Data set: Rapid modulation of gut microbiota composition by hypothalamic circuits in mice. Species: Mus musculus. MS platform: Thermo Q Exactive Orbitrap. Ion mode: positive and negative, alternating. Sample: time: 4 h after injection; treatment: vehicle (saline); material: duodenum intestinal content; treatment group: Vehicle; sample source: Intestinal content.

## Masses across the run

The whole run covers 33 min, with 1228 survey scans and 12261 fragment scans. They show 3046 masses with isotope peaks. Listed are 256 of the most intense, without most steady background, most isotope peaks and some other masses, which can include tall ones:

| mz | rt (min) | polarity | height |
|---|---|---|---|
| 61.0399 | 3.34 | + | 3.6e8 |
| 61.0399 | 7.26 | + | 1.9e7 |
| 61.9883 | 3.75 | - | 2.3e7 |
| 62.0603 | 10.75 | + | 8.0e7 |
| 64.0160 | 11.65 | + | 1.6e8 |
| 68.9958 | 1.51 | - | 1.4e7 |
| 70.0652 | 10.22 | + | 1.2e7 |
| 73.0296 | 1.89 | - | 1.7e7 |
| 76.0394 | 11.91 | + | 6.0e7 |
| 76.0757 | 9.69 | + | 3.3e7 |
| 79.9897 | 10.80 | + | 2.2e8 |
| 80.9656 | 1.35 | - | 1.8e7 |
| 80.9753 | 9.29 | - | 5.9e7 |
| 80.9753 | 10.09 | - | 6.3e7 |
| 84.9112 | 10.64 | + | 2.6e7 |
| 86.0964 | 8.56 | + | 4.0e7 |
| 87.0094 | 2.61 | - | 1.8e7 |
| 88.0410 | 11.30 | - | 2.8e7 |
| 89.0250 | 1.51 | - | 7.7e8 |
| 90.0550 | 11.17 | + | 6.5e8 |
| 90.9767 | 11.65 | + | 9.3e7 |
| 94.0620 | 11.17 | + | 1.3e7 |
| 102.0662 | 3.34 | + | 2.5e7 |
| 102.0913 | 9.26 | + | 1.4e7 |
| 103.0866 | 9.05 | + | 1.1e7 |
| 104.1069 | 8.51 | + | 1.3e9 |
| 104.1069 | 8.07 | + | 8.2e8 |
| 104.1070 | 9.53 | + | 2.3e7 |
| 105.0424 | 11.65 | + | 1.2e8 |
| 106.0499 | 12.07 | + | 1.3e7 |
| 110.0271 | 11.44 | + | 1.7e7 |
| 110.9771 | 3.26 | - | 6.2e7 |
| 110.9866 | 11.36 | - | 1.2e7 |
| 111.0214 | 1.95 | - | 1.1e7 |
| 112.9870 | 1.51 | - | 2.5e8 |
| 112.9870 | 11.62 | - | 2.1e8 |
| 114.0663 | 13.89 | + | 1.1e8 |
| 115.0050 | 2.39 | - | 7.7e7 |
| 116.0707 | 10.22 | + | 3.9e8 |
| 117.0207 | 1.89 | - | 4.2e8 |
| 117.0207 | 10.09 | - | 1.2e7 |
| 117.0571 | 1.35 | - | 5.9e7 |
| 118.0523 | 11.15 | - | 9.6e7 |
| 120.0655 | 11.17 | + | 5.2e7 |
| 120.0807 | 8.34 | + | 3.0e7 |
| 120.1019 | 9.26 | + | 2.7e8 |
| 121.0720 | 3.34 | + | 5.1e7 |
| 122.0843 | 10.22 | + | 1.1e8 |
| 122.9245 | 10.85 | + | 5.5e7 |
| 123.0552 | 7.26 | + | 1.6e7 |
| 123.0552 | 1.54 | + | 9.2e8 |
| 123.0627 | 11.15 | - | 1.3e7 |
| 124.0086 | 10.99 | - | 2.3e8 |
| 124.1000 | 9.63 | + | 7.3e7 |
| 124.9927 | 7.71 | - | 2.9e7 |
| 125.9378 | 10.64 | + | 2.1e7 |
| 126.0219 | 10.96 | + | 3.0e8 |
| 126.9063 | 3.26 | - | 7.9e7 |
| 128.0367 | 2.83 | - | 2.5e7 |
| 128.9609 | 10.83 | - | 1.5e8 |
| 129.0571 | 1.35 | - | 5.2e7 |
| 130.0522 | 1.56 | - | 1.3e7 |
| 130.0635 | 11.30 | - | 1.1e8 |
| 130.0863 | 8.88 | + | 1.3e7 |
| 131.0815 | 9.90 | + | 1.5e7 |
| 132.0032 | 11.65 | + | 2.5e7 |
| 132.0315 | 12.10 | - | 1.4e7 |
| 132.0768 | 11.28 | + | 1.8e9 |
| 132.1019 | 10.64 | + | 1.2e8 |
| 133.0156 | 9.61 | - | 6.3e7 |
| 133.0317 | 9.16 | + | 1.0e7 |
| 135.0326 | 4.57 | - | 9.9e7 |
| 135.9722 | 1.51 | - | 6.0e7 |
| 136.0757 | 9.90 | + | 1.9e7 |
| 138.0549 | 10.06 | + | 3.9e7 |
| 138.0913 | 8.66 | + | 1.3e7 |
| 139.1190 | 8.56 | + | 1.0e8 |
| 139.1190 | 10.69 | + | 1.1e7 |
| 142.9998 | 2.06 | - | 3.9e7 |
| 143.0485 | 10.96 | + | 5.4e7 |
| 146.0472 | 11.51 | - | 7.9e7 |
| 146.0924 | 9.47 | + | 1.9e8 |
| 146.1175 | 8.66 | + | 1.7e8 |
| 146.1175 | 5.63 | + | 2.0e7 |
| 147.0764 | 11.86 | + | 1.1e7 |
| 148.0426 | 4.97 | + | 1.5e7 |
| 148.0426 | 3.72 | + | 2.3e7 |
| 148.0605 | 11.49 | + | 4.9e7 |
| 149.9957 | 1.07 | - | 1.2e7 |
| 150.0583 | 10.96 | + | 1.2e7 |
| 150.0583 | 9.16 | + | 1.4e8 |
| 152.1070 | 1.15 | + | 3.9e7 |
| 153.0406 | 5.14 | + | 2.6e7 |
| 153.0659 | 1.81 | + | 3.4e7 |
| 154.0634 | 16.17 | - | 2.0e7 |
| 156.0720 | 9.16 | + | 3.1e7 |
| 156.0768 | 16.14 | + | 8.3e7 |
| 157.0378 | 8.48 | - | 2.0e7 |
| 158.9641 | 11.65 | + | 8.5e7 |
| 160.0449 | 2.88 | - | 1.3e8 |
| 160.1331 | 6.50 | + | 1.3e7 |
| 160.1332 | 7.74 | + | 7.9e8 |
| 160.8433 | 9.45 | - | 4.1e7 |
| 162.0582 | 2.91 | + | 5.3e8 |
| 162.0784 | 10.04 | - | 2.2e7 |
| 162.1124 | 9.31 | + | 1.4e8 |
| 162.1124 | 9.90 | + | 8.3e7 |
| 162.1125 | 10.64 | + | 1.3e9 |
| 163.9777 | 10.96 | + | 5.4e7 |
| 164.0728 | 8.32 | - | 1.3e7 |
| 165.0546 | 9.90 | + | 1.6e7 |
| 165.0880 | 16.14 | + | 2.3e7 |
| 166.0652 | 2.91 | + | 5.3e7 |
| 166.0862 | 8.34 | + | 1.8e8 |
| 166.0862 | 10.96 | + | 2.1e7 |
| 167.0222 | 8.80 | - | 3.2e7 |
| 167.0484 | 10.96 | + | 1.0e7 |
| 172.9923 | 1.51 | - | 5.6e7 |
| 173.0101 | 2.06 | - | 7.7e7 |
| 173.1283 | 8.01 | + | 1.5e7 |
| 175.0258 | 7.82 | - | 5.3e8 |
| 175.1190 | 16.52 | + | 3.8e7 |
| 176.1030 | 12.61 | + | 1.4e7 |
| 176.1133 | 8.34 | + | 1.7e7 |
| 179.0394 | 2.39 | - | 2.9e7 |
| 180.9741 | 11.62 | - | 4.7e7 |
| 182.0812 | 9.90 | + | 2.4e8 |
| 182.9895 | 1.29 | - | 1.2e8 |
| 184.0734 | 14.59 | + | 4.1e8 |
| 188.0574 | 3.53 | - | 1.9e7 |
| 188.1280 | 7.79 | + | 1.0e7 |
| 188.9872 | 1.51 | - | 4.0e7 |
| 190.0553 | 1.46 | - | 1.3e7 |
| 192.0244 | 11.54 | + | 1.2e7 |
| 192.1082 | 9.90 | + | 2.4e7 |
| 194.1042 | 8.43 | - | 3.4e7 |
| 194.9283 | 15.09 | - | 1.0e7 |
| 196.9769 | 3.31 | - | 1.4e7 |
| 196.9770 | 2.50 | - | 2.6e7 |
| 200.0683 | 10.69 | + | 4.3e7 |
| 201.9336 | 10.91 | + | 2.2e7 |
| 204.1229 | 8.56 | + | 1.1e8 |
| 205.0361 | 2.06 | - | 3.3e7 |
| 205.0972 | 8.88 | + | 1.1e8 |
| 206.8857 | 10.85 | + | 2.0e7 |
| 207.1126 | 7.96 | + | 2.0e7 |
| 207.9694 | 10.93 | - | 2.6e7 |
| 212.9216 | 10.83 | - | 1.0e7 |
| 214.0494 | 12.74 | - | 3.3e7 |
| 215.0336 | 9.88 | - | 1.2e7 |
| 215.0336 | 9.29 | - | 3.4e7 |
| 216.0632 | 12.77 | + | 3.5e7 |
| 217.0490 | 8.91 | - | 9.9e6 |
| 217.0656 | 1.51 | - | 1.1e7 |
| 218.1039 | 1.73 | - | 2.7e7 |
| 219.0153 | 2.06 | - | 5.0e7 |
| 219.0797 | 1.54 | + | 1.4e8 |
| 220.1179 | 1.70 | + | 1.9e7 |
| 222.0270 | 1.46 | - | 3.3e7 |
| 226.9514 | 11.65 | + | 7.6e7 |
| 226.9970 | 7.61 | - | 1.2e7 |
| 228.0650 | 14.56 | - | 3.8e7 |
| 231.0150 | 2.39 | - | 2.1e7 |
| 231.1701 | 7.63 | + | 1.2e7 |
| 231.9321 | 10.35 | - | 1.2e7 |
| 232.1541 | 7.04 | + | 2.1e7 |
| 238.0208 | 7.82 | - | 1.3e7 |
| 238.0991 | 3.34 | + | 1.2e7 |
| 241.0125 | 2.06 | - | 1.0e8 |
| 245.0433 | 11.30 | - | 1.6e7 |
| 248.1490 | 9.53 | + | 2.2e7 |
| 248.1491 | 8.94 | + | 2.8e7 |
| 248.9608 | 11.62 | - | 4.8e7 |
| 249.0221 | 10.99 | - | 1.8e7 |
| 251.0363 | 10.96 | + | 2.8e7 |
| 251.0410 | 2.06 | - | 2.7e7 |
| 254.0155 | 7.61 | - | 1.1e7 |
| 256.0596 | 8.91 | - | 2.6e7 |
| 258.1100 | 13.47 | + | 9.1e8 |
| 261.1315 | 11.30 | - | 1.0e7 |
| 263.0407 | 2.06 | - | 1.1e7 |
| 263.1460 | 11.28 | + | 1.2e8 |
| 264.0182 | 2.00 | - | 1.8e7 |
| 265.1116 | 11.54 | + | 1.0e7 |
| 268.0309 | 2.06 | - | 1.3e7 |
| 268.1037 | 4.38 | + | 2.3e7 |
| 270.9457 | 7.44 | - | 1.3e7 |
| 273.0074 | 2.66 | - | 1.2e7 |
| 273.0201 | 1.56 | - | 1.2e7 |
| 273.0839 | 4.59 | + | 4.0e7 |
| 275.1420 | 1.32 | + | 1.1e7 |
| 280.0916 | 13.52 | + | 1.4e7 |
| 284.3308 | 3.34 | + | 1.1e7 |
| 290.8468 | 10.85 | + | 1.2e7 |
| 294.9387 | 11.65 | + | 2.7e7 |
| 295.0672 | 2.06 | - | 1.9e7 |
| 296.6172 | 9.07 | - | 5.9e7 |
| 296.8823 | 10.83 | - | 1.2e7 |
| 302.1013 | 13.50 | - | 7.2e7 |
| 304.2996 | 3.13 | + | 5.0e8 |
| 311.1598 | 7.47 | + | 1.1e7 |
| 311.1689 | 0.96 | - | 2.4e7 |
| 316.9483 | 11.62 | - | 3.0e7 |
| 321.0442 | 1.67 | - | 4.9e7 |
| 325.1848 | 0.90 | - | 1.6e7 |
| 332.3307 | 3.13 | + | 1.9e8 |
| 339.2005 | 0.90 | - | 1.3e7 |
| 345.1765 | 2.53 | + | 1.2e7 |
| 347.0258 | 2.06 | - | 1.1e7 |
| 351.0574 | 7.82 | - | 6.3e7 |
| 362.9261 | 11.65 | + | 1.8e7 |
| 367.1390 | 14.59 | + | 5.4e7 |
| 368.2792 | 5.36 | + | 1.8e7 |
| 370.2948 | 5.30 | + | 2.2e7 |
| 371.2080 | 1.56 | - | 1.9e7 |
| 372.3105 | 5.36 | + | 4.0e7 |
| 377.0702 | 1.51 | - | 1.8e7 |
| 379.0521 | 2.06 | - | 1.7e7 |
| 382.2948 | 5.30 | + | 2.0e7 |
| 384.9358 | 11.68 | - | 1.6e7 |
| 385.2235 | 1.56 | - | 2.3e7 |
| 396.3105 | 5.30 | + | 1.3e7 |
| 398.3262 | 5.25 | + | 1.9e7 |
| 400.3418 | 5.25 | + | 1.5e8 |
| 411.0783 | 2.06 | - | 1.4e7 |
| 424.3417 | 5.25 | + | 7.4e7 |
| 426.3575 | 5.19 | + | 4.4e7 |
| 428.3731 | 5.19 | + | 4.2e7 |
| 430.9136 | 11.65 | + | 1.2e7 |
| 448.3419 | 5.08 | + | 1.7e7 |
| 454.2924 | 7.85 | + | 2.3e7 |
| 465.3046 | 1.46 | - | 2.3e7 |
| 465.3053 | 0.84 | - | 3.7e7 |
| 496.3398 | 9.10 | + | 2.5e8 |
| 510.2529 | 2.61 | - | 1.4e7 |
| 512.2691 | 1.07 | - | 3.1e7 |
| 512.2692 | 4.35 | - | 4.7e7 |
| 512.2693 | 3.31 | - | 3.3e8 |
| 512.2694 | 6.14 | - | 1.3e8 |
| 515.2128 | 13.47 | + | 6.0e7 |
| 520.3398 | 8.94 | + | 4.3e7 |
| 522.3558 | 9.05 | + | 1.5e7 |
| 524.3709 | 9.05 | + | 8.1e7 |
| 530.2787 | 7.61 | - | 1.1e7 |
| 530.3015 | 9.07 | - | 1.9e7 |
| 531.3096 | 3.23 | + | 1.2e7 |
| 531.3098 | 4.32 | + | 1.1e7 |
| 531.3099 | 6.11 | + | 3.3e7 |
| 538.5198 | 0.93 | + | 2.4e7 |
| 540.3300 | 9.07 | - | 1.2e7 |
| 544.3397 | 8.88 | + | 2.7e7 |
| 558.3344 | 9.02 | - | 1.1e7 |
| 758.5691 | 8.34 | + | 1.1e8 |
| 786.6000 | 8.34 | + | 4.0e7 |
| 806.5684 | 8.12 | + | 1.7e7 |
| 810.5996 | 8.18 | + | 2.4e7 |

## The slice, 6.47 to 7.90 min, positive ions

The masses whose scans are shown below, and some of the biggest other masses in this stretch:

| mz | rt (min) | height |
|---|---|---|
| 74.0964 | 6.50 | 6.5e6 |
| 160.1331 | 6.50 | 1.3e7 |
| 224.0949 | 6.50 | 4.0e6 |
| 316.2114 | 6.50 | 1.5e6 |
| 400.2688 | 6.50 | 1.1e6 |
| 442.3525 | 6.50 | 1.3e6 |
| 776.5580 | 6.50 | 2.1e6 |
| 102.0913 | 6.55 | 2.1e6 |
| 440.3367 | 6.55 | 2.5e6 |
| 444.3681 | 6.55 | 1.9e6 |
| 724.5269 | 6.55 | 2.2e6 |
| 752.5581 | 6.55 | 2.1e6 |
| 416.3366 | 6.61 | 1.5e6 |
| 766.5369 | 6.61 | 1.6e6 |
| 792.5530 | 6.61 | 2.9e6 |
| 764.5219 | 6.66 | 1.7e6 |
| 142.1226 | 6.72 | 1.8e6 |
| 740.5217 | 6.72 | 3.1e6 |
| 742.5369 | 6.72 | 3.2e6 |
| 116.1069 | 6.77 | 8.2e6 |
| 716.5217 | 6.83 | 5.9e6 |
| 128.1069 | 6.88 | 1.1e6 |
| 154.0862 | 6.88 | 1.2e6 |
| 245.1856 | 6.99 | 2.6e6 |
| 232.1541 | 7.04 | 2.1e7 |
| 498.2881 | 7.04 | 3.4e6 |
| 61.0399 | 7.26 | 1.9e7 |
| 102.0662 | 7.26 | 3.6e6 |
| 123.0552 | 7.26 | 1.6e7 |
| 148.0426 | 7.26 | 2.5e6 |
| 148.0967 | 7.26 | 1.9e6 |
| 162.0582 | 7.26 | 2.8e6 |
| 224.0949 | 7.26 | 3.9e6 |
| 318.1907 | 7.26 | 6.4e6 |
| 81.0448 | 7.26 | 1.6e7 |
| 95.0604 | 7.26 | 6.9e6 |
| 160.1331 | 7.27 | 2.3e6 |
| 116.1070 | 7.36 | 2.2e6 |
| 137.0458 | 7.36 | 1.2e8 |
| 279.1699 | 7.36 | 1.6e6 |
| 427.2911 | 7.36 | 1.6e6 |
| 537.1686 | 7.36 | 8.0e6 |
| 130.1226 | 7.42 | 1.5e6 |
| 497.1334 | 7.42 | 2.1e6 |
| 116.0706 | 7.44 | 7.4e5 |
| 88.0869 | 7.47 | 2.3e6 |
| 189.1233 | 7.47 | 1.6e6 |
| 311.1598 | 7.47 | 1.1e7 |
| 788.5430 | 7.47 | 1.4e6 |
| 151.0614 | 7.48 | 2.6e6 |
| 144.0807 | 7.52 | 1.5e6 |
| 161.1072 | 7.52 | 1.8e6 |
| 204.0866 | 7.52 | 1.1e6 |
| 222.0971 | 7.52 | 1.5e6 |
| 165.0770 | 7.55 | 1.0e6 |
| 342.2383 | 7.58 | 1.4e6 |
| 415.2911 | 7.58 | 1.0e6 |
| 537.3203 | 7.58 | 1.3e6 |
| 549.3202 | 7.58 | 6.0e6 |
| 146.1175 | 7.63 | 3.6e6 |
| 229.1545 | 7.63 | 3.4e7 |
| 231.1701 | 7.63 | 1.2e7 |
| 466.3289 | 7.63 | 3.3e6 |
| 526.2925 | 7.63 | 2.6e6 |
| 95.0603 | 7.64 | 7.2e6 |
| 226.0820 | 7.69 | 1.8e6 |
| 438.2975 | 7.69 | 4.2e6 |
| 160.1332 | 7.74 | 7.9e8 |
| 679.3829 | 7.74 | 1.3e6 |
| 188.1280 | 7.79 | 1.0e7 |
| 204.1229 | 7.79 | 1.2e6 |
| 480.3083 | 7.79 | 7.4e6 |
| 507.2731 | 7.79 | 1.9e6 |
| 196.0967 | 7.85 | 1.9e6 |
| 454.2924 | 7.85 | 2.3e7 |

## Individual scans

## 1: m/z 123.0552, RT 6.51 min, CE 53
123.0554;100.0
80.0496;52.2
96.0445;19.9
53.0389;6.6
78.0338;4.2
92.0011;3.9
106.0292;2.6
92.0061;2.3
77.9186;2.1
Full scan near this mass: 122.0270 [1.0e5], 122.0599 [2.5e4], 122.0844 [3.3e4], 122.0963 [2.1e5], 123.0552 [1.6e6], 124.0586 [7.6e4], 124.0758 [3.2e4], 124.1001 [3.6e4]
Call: [M+H]+, C6H6N2O, c1(C(N)=O)cccnc1, Nicotinamide [level 2].
Assigned peaks: 53.0389: C4H5+; 78.0338: C5H4N+; 80.0496: C5H6N+; 96.0445: C5H6NO+; 106.0292: C6H4NO+; 123.0554: precursor

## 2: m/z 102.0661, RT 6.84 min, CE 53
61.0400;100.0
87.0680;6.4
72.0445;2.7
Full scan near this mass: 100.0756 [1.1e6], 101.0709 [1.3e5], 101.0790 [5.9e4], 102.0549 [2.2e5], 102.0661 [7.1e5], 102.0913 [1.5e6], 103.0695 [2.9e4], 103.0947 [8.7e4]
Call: Composition C3H8N3O+; not identified further. Estimated probability 1.00.

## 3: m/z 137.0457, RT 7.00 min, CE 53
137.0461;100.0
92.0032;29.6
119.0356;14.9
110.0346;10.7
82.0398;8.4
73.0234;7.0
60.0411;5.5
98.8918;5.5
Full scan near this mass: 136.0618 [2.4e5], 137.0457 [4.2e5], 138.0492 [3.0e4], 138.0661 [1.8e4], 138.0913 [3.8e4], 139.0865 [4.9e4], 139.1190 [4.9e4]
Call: C5H5N4O+; most likely C5H4N4O as [M+H]+. No structure assigned.

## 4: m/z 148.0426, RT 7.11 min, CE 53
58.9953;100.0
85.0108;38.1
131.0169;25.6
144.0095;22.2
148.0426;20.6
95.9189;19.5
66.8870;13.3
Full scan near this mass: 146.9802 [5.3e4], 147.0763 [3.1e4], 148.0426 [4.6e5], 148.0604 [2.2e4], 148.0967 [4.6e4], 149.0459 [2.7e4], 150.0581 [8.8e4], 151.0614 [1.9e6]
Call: Composition C5H10NO2S+; not identified further. Estimated probability 1.00. Class: Carboxylic acids and derivatives.
Assigned peaks: 58.9953: C2H3S+; 85.0108: C4H5S+; 131.0169: C5H7O2S+; 148.0426: precursor

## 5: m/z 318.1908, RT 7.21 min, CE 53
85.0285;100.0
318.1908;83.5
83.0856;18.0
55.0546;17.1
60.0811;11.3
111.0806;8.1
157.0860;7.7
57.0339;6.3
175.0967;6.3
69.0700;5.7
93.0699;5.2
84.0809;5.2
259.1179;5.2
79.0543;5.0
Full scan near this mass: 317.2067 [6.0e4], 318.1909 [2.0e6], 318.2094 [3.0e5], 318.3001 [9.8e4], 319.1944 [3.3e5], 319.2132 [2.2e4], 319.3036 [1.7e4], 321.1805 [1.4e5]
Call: Level 3: CAR 8:1;O2 | C15H27NO6 | [M+H]+.
Assigned peaks: 55.0546: C4H7+; 57.0339: C3H5O+; 60.0811: C3H10N+; 69.0700: C5H9+; 79.0543: C6H7+; 83.0856: C6H11+; 84.0809: C5H10N+; 85.0285: C4H5O2+; 93.0699: C7H9+; 111.0806: C7H11O+; 157.0860: C8H13O3+; 175.0967: C8H15O4+; 259.1179: C12H19O6+; 318.1908: precursor

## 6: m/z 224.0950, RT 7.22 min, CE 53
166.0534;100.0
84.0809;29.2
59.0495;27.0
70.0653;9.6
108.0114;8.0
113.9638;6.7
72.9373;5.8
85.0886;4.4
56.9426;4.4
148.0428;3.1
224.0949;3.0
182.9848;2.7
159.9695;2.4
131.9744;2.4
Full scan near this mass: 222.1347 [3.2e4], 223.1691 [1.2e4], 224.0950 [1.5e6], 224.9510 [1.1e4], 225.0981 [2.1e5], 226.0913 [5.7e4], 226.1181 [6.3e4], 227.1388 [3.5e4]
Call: Formula only (level 4): C8H17NO4S, [M+H]+.
Assigned peaks: 59.0495: C3H7O+; 70.0653: C4H8N+; 84.0809: C5H10N+; 108.0114: C2H6NO2S+; 166.0534: C5H12NO3S+; 224.0949: precursor

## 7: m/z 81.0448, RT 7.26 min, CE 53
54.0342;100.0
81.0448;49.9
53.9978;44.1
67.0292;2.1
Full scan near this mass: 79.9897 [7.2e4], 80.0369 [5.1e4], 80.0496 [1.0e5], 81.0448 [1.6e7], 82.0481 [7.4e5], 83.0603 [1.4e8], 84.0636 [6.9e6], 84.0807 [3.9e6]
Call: C4H5N2+; most likely C4H4N2 as [M+H]+. No structure assigned. Estimated probability 0.90.
Assigned peaks: 54.0342: C3H4N+; 81.0448: precursor

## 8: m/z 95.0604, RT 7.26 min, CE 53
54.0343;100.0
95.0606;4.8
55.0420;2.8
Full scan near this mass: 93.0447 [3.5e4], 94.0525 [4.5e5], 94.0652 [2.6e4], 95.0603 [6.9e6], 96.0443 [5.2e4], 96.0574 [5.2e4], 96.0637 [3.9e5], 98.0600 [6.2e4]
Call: Composition C5H7N2+; not identified further. Estimated probability 1.00.
Assigned peaks: 54.0343: C3H4N+; 95.0606: precursor

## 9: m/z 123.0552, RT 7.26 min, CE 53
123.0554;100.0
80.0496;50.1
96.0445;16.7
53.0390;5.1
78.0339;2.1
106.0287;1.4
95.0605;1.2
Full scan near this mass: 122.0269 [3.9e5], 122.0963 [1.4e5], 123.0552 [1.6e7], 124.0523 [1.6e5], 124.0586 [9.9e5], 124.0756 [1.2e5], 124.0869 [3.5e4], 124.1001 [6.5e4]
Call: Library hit: Nicotinamide; C6H6N2O; [M+H]+; c1ccc(C(N)=O)cn1.
Assigned peaks: 53.0390: C4H5+; 78.0339: C5H4N+; 80.0496: C5H6N+; 96.0445: C5H6NO+; 106.0287: C6H4NO+; 123.0554: precursor

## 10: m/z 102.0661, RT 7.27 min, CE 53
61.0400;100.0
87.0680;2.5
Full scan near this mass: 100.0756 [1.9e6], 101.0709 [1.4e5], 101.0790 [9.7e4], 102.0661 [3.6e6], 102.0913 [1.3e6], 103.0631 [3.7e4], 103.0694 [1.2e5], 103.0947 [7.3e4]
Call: Composition C3H8N3O+; not identified further. Estimated probability 1.00.

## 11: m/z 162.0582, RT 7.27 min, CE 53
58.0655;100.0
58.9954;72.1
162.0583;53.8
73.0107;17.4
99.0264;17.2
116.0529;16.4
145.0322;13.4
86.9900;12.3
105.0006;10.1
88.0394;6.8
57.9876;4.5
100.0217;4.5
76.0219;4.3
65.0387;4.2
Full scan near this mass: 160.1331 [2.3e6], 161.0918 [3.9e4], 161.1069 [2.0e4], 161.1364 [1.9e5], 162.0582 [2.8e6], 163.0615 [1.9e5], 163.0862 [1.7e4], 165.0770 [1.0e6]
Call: C6H12NO2S+; most likely C6H11NO2S as [M+H]+. No structure assigned. Estimated probability 1.00.
Assigned peaks: 58.0655: C3H8N+; 58.9954: C2H3S+; 65.0387: C5H5+; 73.0107: C3H5S+; 76.0219: C2H6NS+; 86.9900: C3H3OS+; 88.0394: C3H6NO2+; 99.0264: C5H7S+; 100.0217: C4H6NS+; 105.0006: C3H5O2S+; 116.0529: C5H10NS+; 145.0322: C6H9O2S+; 162.0583: precursor
Possible structures for C6H11NO2S [M+H]+ (probability): CC1(C)NC(C(=O)O)CS1, p=0.29; 2-ethyl-1,3-thiazolidine-4-carboxylic acid, CCC1NC(C(=O)O)CS1, p=0.24; 6-methylthiomorpholine-3-carboxylic acid, CC1CNC(C(=O)O)CS1, p=0.04; none of these, p=0.43

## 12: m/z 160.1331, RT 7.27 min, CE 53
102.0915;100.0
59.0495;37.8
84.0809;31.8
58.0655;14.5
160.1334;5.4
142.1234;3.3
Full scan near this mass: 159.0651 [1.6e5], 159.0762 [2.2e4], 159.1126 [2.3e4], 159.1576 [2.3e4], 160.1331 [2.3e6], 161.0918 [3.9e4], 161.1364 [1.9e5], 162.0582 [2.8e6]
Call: Composition C8H18NO2+; not identified further. Estimated probability 1.00.
Assigned peaks: 58.0655: C3H8N+; 59.0495: C3H7O+; 84.0809: C5H10N+; 102.0915: C5H12NO+; 160.1334: precursor

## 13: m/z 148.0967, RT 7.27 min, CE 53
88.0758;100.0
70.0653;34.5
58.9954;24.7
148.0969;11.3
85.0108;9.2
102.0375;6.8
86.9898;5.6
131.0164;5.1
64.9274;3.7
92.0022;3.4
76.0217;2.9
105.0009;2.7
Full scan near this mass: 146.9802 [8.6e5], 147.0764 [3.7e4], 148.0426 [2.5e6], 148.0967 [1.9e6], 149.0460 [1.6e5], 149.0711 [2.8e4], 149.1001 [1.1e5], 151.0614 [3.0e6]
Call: Composition C6H14NO3+; not identified further. Another ion of the same compound would help confirm this. Estimated probability 0.97.
Assigned peaks: 70.0653: C4H8N+; 88.0758: C4H10NO+; 148.0969: precursor

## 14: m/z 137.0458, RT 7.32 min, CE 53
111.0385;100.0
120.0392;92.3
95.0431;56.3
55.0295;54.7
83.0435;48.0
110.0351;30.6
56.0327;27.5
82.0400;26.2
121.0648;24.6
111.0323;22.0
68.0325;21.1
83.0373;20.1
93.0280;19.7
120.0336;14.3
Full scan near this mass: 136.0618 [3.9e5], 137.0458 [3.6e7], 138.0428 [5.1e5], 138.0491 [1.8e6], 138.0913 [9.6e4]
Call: C5H5N4O+; most likely C5H4N4O as [M+H]+. No structure assigned. Some main peaks are unassigned, so the spectrum may be mixed.

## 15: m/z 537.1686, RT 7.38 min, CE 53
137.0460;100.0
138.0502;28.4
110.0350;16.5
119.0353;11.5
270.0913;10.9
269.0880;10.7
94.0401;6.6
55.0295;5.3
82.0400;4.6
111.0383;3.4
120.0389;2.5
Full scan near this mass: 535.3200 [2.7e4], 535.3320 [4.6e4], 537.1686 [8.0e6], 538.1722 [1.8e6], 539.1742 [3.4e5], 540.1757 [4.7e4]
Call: Composition C20H25N8O10+; not identified further. Estimated probability 1.00.
Assigned peaks: 55.0295: C2H3N2+; 82.0400: C3H4N3+; 94.0401: C4H4N3+; 110.0350: C4H4N3O+; 119.0353: C5H3N4+; 137.0460: C5H5N4O+; 269.0880: C10H13N4O5+

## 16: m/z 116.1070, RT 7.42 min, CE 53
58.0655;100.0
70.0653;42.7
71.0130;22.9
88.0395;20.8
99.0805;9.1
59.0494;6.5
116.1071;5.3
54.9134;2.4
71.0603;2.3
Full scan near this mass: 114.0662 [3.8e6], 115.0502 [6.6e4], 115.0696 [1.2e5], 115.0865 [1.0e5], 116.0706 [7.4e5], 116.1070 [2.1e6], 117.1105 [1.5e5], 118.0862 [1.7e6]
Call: Composition C6H14NO+; not identified further. Estimated probability 1.00.
Assigned peaks: 58.0655: C3H8N+; 59.0494: C3H7O+; 70.0653: C4H8N+; 99.0805: C6H11O+; 116.1071: precursor

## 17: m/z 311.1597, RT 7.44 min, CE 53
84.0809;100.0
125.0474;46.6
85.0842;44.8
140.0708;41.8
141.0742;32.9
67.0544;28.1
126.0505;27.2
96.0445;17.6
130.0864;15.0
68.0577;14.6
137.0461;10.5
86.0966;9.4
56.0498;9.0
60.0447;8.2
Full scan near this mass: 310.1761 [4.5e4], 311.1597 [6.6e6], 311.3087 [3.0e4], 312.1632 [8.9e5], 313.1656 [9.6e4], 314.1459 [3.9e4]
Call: C15H23N2O5+; most likely C15H22N2O5 as [M+H]+. No structure assigned. A better scan would help confirm this. Estimated probability 0.85.
Assigned peaks: 56.0498: C3H6N+; 60.0447: C2H6NO+; 67.0544: C5H7+; 84.0809: C5H10N+; 86.0966: C5H12N+; 96.0445: C5H6NO+; 125.0474: C6H7NO2+•; 130.0864: C6H12NO2+; 140.0708: C7H10NO2+

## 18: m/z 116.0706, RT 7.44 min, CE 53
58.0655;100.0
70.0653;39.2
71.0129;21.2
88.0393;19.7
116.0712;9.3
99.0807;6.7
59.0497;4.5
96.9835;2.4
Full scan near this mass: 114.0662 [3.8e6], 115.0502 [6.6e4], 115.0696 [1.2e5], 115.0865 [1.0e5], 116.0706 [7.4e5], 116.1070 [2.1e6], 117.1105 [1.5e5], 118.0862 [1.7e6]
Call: C5H10NO2+; most likely C5H9NO2 as [M+H]+. No structure assigned. Estimated probability 0.97.
Assigned peaks: 58.0655: C3H8N+; 59.0497: C3H7O+; 70.0653: C4H8N+; 71.0129: C3H3O2+; 88.0393: C3H6NO2+; 116.0712: precursor

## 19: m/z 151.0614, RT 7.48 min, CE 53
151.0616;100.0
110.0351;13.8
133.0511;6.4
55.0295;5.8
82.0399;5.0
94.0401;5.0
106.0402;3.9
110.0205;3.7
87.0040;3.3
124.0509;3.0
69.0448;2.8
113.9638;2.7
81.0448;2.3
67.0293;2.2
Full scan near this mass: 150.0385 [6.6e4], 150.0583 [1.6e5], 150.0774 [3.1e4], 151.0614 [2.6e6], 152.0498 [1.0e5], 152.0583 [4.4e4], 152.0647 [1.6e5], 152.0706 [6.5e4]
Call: Composition C6H7N4O+; not identified further. Estimated probability 1.00.
Assigned peaks: 55.0295: C2H3N2+; 67.0293: C3H3N2+; 69.0448: C3H5N2+; 81.0448: C4H5N2+; 82.0399: C3H4N3+; 94.0401: C4H4N3+; 106.0402: C5H4N3+; 110.0351: C4H4N3O+; 124.0509: C5H6N3O+; 133.0511: C6H5N4+; 151.0616: precursor

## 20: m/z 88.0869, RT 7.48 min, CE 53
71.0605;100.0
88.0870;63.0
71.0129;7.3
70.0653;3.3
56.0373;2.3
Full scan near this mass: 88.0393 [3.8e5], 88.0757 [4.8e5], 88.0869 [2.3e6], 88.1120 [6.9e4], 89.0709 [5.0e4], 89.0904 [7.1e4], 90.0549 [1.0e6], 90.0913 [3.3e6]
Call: [M+H]+ of C3H9N3; best candidate, uncertain: 1,1-Dimethylguanidine, CN(C)C(=N)N. Estimated probability 0.61. Class: Organonitrogen compounds.
Assigned peaks: 71.0605: C3H7N2+; 88.0870: precursor
Possible structures for C3H9N3 [M+H]+ (probability): 1,1-Dimethylguanidine, CN(C)C(=N)N, p=0.61; none of these, p=0.39

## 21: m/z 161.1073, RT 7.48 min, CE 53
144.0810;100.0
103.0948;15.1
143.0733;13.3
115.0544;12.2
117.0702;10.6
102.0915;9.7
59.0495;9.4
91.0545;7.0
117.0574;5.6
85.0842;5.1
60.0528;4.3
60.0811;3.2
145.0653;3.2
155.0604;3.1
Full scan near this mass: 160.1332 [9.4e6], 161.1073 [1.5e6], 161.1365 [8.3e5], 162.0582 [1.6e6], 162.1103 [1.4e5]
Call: Likely Tryptamine, NCCc1c[nH]c2ccccc12 (C10H12N2, [M+H]+). Estimated probability 0.78. Class: Indoles and derivatives. A better scan would help confirm this.
Assigned peaks: 91.0545: C7H7+; 115.0544: C9H7+; 117.0702: C9H9+; 143.0733: C10H9N+•; 144.0810: C10H10N+
Possible structures for C10H12N2 [M+H]+ (probability): Tryptamine, NCCc1c[nH]c2ccccc12, p=0.78; none of these, p=0.22

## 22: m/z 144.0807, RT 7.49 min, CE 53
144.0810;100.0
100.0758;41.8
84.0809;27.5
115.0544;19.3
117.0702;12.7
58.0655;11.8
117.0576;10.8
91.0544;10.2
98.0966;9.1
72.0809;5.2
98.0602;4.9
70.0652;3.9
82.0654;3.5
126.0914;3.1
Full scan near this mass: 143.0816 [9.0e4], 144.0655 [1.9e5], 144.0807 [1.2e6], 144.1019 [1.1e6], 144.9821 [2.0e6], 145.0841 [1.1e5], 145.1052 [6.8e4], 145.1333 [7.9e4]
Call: Comes out with scan 21, and together they fit one molecule, C10H12N2, as [M+H]+ there and [M+H-NH3]+ here. That would make the ion C10H10N+.

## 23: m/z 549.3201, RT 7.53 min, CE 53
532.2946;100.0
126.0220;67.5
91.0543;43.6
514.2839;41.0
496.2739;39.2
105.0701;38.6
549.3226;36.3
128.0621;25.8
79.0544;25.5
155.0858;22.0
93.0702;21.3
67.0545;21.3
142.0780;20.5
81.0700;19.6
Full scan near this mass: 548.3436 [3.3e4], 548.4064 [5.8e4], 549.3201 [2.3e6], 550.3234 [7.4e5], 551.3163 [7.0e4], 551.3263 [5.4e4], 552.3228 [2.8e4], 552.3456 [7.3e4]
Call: Tentative composition C26H49N2O8S+. This spectrum alone may not be enough to confirm it. Estimated probability 0.74.
Assigned peaks: 67.0545: C5H7+; 79.0544: C6H7+; 81.0700: C6H9+; 91.0543: C7H7+; 93.0702: C7H9+; 105.0701: C8H9+; 126.0220: C2H8NO3S+; 128.0621: C10H8+•; 142.0780: C11H10+•; 155.0858: C12H11+; 496.2739: C26H42NO6S+; 514.2839: C26H44NO7S+; 532.2946: C26H46NO8S+; 549.3226: precursor

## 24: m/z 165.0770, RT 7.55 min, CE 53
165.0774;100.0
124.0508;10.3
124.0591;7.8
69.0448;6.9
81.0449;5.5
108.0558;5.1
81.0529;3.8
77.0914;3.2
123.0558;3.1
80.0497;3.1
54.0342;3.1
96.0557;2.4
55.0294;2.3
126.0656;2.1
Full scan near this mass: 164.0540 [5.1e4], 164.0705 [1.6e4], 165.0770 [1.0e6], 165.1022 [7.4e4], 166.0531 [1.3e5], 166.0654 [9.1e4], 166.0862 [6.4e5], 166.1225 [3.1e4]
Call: Composition C7H9N4O+; not identified further. Estimated probability 1.00.
Assigned peaks: 54.0342: C3H4N+; 55.0294: C2H3N2+; 69.0448: C3H5N2+; 80.0497: C5H6N+; 81.0449: C4H5N2+; 96.0557: C4H6N3+; 108.0558: C5H6N3+; 123.0558: C6H7N2O+; 124.0508: C5H6N3O+; 165.0774: precursor

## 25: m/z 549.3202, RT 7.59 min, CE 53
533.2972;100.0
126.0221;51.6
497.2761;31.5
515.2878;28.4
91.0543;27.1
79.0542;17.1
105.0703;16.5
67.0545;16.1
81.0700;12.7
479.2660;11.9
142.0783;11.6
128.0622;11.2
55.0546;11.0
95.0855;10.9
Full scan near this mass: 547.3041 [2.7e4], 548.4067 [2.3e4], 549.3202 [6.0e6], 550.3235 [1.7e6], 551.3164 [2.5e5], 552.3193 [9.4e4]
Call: By mass alone: 105.0703 C8H9+, 95.0855 C7H11+, 91.0543 C7H7+, 81.0700 C6H9+, 79.0542 C6H7+, 67.0545 C5H7+, 55.0546 C4H7+. Often a marker: 91.0543 (benzyl or tropylium); isomers are possible. No formula scored well. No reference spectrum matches.

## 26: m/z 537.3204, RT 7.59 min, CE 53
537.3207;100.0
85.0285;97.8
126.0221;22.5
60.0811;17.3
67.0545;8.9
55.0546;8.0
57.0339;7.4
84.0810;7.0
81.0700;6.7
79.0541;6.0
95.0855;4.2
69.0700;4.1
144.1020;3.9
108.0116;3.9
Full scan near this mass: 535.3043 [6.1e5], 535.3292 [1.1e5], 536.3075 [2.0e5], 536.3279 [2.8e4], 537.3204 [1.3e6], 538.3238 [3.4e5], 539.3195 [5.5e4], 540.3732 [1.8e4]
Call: Composition C25H49N2O8S+; not identified further. Estimated probability 0.99.
Assigned peaks: 55.0546: C4H7+; 57.0339: C3H5O+; 60.0811: C3H10N+; 67.0545: C5H7+; 69.0700: C5H9+; 79.0541: C6H7+; 81.0700: C6H9+; 84.0810: C5H10N+; 85.0285: C4H5O2+; 95.0855: C7H11+; 126.0221: C2H8NO3S+; 144.1020: C7H14NO2+; 537.3207: precursor

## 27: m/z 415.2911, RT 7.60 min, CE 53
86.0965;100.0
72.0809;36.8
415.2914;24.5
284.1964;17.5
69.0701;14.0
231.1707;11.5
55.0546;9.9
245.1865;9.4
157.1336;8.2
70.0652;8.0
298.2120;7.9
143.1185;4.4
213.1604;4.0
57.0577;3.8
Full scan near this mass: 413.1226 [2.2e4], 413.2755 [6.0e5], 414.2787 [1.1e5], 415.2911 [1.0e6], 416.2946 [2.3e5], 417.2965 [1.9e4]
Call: C20H39N4O5+; most likely C20H38N4O5 as [M+H]+. No structure assigned. Estimated probability 0.95.
Assigned peaks: 55.0546: C4H7+; 69.0701: C5H9+; 70.0652: C4H8N+; 72.0809: C4H10N+; 86.0965: C5H12N+; 143.1185: C7H15N2O+; 157.1336: C8H17N2O+; 213.1604: C11H21N2O2+; 231.1707: C11H23N2O3+; 245.1865: C12H25N2O3+; 284.1964: C14H26N3O3+; 298.2120: C15H28N3O3+; 415.2914: precursor
Possible structures for C20H38N4O5 [M+H]+ (probability): CCC(C)C(NC(=O)C(NC(=O)C(NC(=O)C(C)N)C(C)CC)C(C)C)C(=O)O (in silico), p=0.07; CCC(C)C(NC(=O)C(C)N)C(=O)NC(C(=O)NC(CC(C)C)C(=O)O)C(C)C (in silico), p=0.03; none of these, p=0.90

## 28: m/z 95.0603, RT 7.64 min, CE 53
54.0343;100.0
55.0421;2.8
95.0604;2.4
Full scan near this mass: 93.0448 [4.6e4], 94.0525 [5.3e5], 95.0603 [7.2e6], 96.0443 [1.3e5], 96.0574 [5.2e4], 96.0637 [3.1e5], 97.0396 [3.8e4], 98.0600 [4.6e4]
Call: Composition C5H7N2+; not identified further. Estimated probability 1.00.
Assigned peaks: 54.0343: C3H4N+; 95.0604: precursor

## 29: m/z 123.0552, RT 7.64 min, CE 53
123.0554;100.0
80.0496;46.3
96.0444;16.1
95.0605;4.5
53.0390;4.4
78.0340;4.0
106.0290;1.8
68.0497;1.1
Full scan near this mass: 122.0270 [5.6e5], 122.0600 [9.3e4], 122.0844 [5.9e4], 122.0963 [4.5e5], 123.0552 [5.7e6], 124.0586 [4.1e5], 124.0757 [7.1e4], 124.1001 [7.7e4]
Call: Level 2: Nicotinamide | C6H6N2O | [M+H]+ | NC(=O)c1cccnc1.
Assigned peaks: 53.0390: C4H5+; 68.0497: C4H6N+; 78.0340: C5H4N+; 80.0496: C5H6N+; 96.0444: C5H6NO+; 106.0290: C6H4NO+; 123.0554: precursor

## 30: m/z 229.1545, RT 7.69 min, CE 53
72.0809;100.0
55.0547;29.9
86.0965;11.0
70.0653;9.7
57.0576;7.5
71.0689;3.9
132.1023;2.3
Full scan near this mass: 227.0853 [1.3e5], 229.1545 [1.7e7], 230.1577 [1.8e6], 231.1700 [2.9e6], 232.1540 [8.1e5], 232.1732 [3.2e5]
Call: Composition C11H21N2O3+; not identified further. Estimated probability 0.98.
Assigned peaks: 55.0547: C4H7+; 70.0653: C4H8N+; 72.0809: C4H10N+; 86.0965: C5H12N+

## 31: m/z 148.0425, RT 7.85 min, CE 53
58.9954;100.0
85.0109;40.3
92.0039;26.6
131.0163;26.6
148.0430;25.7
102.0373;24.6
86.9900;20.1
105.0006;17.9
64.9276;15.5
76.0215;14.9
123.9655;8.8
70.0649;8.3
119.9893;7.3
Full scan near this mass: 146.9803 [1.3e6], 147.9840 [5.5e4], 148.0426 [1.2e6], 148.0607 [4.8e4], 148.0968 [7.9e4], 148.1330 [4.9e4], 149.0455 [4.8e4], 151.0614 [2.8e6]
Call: Composition C5H10NO2S+; not identified further. Estimated probability 1.00.
Assigned peaks: 58.9954: C2H3S+; 70.0649: C4H8N+; 76.0215: C2H6NS+; 85.0109: C4H5S+; 86.9900: C3H3OS+; 102.0373: C4H8NS+; 105.0006: C3H5O2S+; 131.0163: C5H7O2S+; 148.0430: precursor

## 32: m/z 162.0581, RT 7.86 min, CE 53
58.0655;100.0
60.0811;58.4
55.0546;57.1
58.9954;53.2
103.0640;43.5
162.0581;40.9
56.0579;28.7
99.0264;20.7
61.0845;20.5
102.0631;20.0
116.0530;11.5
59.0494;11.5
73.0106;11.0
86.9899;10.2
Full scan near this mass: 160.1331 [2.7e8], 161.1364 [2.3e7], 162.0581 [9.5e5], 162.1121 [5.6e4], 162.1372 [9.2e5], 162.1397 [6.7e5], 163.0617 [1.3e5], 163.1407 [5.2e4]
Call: C6H12NO2S+; most likely C6H11NO2S as [M+H]+. No structure assigned. Estimated probability 0.84. The spectrum may be mixed.
Assigned peaks: 55.0546: C4H7+; 58.0655: C3H8N+; 58.9954: C2H3S+; 59.0494: C3H7O+; 60.0811: C3H10N+; 73.0106: C3H5S+; 86.9899: C3H3OS+; 99.0264: C5H7S+; 116.0530: C5H10NS+; 162.0581: precursor
Possible structures for C6H11NO2S [M+H]+ (probability): CC1(C)NC(C(=O)O)CS1, p=0.18; 2-ethyl-1,3-thiazolidine-4-carboxylic acid, CCC1NC(C(=O)O)CS1, p=0.14; none of these, p=0.68

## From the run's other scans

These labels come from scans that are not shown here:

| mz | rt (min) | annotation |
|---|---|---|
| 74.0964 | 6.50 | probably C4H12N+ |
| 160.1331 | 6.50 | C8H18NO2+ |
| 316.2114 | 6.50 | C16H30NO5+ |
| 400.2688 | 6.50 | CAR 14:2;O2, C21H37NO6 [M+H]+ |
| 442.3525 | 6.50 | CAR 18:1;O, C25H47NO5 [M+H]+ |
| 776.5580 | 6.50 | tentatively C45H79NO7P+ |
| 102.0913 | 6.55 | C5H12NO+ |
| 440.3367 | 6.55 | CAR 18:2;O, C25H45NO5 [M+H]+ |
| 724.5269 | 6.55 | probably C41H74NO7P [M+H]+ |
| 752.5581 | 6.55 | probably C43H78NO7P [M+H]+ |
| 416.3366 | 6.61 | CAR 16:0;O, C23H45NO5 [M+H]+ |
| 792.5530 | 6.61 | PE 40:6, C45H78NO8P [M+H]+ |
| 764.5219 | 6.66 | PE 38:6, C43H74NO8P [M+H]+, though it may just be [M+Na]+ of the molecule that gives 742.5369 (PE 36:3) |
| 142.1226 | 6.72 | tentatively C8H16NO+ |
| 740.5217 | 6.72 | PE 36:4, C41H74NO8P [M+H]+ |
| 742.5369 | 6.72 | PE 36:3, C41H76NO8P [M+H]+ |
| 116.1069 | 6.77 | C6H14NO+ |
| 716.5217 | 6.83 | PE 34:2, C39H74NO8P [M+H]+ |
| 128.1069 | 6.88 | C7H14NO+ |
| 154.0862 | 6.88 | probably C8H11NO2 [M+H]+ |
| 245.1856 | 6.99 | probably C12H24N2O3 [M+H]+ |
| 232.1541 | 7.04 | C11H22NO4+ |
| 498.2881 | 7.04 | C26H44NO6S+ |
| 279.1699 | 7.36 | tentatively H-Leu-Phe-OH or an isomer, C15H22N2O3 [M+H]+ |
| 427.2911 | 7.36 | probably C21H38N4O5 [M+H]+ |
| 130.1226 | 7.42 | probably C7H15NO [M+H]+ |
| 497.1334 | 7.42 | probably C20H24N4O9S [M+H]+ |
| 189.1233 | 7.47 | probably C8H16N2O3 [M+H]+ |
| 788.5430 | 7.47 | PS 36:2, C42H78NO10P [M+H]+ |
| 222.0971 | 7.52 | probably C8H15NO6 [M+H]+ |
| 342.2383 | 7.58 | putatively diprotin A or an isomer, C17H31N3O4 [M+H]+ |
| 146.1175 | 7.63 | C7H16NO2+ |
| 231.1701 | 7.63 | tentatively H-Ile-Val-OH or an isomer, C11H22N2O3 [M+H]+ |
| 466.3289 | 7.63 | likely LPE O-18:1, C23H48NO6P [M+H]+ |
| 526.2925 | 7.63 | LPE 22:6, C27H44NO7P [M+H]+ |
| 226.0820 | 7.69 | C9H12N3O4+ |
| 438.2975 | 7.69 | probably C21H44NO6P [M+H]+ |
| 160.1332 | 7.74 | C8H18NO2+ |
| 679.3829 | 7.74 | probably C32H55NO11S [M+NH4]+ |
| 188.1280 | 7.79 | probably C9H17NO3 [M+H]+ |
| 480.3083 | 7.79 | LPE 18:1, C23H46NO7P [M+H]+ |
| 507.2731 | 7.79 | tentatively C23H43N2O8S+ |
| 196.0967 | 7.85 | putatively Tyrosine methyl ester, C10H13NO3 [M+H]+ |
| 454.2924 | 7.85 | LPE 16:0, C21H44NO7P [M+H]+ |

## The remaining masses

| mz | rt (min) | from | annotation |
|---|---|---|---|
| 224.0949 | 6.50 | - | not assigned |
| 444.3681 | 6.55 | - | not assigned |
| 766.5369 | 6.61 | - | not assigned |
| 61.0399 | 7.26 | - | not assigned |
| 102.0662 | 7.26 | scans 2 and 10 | C3H8N3O+ |
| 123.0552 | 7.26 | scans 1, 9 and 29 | putatively Nicotinamide, C6H6N2O [M+H]+ |
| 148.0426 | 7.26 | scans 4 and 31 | C5H10NO2S+ |
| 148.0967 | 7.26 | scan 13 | probably C6H14NO3+ |
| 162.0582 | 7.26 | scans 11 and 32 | probably C6H11NO2S [M+H]+ |
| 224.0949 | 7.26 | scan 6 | probably C8H17NO4S [M+H]+ |
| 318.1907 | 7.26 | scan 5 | CAR 8:1;O2, C15H27NO6 [M+H]+ |
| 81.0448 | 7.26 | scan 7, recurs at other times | probably C4H4N2 [M+H]+ (perhaps background, or a peak's tail) |
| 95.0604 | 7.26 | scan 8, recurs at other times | C5H7N2+ (perhaps background, or a peak's tail) |
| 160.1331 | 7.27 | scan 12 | C8H18NO2+ |
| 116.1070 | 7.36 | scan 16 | C6H14NO+ |
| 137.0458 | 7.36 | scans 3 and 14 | probably C5H4N4O [M+H]+ |
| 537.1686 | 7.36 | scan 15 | C20H25N8O10+ |
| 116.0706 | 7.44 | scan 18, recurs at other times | probably C5H9NO2 [M+H]+ (perhaps background, or a peak's tail) |
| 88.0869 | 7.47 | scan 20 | tentatively 1,1-Dimethylguanidine, C3H9N3 [M+H]+ |
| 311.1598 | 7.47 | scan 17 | probably C15H22N2O5 [M+H]+ |
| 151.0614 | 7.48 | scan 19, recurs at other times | C6H7N4O+ (perhaps background, or a peak's tail) |
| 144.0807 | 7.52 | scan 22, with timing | probably [M+H-NH3]+ of the molecule that gives 161.1072 (likely Tryptamine) |
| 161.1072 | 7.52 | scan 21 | likely Tryptamine, C10H12N2 [M+H]+ |
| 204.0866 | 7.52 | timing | probably [M+H-H2O]+ of the molecule that gives 222.0971 (C8H15NO6) |
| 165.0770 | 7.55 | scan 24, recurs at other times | C7H9N4O+ (perhaps background, or a peak's tail) |
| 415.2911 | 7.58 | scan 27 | probably C20H38N4O5 [M+H]+ |
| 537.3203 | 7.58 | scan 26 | C25H49N2O8S+ |
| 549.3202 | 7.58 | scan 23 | tentatively C26H49N2O8S+ |
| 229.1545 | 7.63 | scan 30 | C11H21N2O3+ |
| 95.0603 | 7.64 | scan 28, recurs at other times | C5H7N2+ (perhaps background, or a peak's tail) |
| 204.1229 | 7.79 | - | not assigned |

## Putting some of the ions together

- At 7.52 min, 2 masses probably come from one molecule, likely Tryptamine (C10H12N2): 161.1072 [M+H]+ and 144.0807 [M+H-NH3]+.
- At 7.52 min, 2 masses probably come from one molecule, C8H15NO6: 222.0971 [M+H]+ and 204.0866 [M+H-H2O]+.